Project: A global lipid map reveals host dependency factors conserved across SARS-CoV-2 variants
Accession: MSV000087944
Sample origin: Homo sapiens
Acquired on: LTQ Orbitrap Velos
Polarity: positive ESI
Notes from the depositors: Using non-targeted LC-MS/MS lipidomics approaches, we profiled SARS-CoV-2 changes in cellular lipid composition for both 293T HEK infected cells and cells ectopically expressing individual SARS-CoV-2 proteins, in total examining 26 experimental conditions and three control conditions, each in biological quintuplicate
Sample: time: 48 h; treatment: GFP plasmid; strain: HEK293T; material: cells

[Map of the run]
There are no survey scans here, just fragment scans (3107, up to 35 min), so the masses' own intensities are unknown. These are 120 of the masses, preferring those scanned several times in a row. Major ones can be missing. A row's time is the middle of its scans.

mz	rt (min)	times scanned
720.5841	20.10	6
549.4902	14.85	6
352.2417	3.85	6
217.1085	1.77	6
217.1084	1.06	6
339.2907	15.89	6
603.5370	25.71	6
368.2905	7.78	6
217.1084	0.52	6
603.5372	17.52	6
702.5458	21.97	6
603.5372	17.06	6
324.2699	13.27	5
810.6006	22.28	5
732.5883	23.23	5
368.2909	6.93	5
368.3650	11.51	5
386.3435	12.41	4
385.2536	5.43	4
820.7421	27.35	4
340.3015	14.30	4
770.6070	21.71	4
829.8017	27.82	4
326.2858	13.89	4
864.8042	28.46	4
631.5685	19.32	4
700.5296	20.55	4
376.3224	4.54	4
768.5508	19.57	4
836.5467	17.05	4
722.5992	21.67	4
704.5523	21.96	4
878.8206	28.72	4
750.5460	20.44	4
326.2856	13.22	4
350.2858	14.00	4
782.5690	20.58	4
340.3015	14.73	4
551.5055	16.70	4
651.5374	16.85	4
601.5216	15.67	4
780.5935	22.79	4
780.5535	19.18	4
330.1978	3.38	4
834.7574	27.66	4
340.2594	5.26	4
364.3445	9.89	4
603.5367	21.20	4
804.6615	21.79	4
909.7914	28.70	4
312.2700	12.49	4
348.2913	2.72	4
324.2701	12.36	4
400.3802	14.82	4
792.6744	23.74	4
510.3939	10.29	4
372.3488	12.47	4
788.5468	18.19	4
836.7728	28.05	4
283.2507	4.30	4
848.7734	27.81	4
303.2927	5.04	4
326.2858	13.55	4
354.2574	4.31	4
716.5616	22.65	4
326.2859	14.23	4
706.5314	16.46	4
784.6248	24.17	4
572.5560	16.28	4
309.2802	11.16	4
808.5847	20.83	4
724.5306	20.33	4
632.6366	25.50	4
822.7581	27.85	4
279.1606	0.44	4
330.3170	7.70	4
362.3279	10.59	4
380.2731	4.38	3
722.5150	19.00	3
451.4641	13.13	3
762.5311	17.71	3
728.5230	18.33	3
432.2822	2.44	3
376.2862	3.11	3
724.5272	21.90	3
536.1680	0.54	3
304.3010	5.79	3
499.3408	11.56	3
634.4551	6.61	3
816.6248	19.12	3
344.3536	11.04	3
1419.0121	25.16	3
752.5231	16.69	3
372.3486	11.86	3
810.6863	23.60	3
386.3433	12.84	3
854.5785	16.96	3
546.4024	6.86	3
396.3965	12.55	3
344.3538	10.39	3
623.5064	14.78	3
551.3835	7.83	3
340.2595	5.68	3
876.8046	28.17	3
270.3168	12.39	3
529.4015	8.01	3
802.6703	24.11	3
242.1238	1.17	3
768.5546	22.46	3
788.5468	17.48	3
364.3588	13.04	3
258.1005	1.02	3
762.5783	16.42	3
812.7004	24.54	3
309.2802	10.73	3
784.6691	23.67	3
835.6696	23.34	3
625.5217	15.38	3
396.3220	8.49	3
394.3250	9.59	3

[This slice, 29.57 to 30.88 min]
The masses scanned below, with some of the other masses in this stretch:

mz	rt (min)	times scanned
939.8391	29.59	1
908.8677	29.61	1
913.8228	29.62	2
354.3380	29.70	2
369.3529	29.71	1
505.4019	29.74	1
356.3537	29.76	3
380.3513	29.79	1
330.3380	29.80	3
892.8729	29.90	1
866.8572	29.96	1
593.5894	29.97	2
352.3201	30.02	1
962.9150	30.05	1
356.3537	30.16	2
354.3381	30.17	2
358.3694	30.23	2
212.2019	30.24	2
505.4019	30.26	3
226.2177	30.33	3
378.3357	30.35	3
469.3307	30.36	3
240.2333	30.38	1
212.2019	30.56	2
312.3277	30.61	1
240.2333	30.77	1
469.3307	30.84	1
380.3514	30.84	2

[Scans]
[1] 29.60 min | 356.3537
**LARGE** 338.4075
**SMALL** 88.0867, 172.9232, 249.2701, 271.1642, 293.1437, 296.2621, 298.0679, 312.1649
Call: The ion is C22H46NO2+. Much of the strong signal is not assigned to this ion.

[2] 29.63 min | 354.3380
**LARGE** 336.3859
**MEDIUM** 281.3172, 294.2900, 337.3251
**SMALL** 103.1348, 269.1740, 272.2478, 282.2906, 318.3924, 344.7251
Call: Best ion formula, uncertain: C22H44NO2+. Much of the strong signal is not assigned to this ion.

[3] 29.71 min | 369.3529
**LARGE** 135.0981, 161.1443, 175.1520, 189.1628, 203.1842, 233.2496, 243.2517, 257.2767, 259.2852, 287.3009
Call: The ion is C27H45+. A better scan would help confirm this. Much of the strong signal is not assigned to this ion.

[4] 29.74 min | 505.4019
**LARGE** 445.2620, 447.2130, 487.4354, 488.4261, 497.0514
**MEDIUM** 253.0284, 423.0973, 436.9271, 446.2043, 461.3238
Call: Best ion formula, uncertain: C30H53N2O4+. A better scan would help confirm this. Much of the strong signal is not assigned to this ion.

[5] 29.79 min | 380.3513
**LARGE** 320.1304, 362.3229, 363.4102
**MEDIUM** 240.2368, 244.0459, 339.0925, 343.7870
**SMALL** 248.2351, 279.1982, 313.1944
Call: Best ion formula, uncertain: C22H47NNaO2+. Another ion of the same compound would help confirm this. Much of the strong signal is not assigned to this ion.

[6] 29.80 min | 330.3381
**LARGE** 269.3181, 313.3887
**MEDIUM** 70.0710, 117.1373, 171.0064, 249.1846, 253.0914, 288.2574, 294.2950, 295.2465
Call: Best ion formula, uncertain: C20H44NO2+. Much of the strong signal is not assigned to this ion.

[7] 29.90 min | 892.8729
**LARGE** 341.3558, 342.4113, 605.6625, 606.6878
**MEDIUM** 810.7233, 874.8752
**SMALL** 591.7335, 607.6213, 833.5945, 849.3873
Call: Best ion formula, uncertain: C57H114NO5+.

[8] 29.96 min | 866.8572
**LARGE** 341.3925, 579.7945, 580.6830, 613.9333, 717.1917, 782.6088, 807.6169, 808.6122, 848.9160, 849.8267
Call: Best ion formula, uncertain: C55H112NO5+.

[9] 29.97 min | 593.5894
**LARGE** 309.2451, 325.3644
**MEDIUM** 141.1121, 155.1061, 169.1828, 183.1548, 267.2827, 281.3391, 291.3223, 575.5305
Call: Best ion formula, uncertain: C39H77O3+. A better scan would help confirm this. Much of the strong signal is not assigned to this ion.

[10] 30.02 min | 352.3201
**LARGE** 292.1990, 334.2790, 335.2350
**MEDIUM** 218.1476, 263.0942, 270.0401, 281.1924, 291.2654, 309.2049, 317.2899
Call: Best ion formula, uncertain: C20H43NNaO2+. Another ion of the same compound would help confirm this. Much of the strong signal is not assigned to this ion.

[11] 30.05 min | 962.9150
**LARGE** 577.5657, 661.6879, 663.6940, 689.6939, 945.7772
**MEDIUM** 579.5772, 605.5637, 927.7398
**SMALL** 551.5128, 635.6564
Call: The ion is C61H120NO6+. A better scan would help confirm this.

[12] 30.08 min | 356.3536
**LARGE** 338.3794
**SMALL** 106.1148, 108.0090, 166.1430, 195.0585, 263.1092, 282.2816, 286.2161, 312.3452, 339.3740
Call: The ion is C22H46NO2+. Much of the strong signal is not assigned to this ion.

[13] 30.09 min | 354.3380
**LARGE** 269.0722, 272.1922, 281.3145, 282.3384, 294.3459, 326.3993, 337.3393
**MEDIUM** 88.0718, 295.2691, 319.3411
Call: Best ion formula, uncertain: C22H44NO2+. Much of the strong signal is not assigned to this ion.

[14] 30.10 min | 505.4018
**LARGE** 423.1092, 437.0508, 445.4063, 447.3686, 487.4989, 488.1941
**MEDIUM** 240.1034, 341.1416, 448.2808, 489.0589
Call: Best ion formula, uncertain: C30H53N2O4+. A better scan would help confirm this. Much of the strong signal is not assigned to this ion.

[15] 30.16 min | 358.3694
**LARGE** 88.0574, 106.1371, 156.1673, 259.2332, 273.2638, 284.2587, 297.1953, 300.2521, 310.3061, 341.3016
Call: Best ion formula, uncertain: C22H48NO2+.

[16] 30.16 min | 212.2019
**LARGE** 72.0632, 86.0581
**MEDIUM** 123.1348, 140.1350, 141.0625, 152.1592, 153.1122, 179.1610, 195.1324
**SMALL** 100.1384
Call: Best ion formula, uncertain: C13H26NO+. A better scan would help confirm this. Much of the strong signal is not assigned to this ion.

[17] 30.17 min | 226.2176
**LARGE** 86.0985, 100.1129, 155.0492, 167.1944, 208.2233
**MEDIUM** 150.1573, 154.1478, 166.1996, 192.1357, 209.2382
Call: Best ion formula, uncertain: C14H28NO+. A better scan would help confirm this. Much of the strong signal is not assigned to this ion.

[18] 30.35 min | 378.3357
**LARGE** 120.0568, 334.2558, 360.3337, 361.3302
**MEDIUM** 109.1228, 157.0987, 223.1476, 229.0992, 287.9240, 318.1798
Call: The ion is C22H45NNaO2+. Another ion of the same compound would help confirm this. Much of the strong signal is not assigned to this ion.

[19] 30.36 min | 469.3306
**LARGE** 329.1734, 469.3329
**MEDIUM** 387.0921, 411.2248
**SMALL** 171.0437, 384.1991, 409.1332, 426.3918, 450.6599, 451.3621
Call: Best ion formula, uncertain: C28H46NaO4+. (p = 0.68).
Peaks: 469.3329 C28H46NaO4+ (precursor); 329.1734 C18H26NaO4+

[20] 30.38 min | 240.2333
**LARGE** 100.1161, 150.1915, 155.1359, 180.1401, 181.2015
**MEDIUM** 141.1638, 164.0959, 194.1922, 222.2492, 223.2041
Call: Best ion formula, uncertain: C15H30NO+. A better scan would help confirm this. Much of the strong signal is not assigned to this ion.

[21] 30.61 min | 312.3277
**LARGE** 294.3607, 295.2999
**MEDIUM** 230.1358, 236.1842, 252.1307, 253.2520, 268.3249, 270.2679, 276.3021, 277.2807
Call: Best ion formula, uncertain: C20H42NO+. A better scan would help confirm this. Much of the strong signal is not assigned to this ion.

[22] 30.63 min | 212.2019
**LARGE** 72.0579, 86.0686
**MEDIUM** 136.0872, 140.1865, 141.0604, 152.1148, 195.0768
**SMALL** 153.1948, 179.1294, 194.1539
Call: Best ion formula, uncertain: C13H26NO+. A better scan would help confirm this. Much of the strong signal is not assigned to this ion.

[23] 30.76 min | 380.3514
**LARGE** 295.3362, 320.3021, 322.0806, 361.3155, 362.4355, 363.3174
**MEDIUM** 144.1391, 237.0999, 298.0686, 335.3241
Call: Best ion formula, uncertain: C22H47NNaO2+. Another ion of the same compound would help confirm this.

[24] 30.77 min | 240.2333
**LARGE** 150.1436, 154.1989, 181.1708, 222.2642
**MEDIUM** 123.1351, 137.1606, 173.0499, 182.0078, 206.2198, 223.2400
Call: Best ion formula, uncertain: C15H30NO+. A better scan would help confirm this. Much of the strong signal is not assigned to this ion.

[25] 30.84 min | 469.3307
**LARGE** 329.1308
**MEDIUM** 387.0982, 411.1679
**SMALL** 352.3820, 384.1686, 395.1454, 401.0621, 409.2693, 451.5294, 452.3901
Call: Best ion formula, uncertain: C28H46NaO4+. A better scan would help confirm this. Much of the strong signal is not assigned to this ion.

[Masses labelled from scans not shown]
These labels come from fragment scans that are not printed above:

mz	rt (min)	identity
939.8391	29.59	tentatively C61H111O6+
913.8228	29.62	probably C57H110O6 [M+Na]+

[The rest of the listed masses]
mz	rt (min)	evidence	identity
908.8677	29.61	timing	probably [M+NH4]+ of the molecule that gives 913.8228 (C57H110O6)
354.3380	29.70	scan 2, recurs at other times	tentatively C22H44NO2+ (the spectrum may be mixed) (perhaps background, or a peak's tail)
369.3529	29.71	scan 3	probably C27H45+ (the spectrum may be mixed)
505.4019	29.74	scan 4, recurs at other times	tentatively C30H53N2O4+ (the spectrum may be mixed) (perhaps background, or a peak's tail)
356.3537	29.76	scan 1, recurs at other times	probably C22H46NO2+ (the spectrum may be mixed) (perhaps background, or a peak's tail)
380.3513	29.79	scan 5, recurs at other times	tentatively C22H47NNaO2+ (the spectrum may be mixed) (perhaps background, or a peak's tail)
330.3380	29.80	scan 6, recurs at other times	tentatively C20H44NO2+ (the spectrum may be mixed) (perhaps background, or a peak's tail)
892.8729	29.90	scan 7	tentatively C57H114NO5+
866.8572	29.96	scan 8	tentatively C55H112NO5+
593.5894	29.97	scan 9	tentatively C39H77O3+ (the spectrum may be mixed)
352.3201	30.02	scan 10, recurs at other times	tentatively C20H43NNaO2+ (the spectrum may be mixed) (perhaps background, or a peak's tail)
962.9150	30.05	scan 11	probably C61H120NO6+
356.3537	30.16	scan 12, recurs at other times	probably C22H46NO2+ (the spectrum may be mixed) (perhaps background, or a peak's tail)
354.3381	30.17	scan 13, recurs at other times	tentatively C22H44NO2+ (the spectrum may be mixed) (perhaps background, or a peak's tail)
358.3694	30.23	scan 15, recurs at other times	tentatively C22H48NO2+ (perhaps background, or a peak's tail)
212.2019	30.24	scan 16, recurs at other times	tentatively C13H26NO+ (the spectrum may be mixed) (perhaps background, or a peak's tail)
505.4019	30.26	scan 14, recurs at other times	tentatively C30H53N2O4+ (the spectrum may be mixed) (perhaps background, or a peak's tail)
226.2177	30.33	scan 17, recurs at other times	tentatively C14H28NO+ (the spectrum may be mixed) (perhaps background, or a peak's tail)
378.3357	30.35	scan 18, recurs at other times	probably C22H45NNaO2+ (the spectrum may be mixed) (perhaps background, or a peak's tail)
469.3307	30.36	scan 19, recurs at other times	tentatively C28H46NaO4+ (perhaps background, or a peak's tail)
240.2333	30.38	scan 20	tentatively C15H30NO+ (the spectrum may be mixed)
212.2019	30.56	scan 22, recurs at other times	tentatively C13H26NO+ (the spectrum may be mixed) (perhaps background, or a peak's tail)
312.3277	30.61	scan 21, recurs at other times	tentatively C20H42NO+ (the spectrum may be mixed) (perhaps background, or a peak's tail)
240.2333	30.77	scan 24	tentatively C15H30NO+ (the spectrum may be mixed)
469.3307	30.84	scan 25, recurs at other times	tentatively C28H46NaO4+ (the spectrum may be mixed) (perhaps background, or a peak's tail)
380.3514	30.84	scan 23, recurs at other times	tentatively C22H47NNaO2+ (perhaps background, or a peak's tail)

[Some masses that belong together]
- At 29.62 min, 2 masses probably come from one molecule, C57H110O6: 913.8228 [M+Na]+ and 908.8677 [M+NH4]+.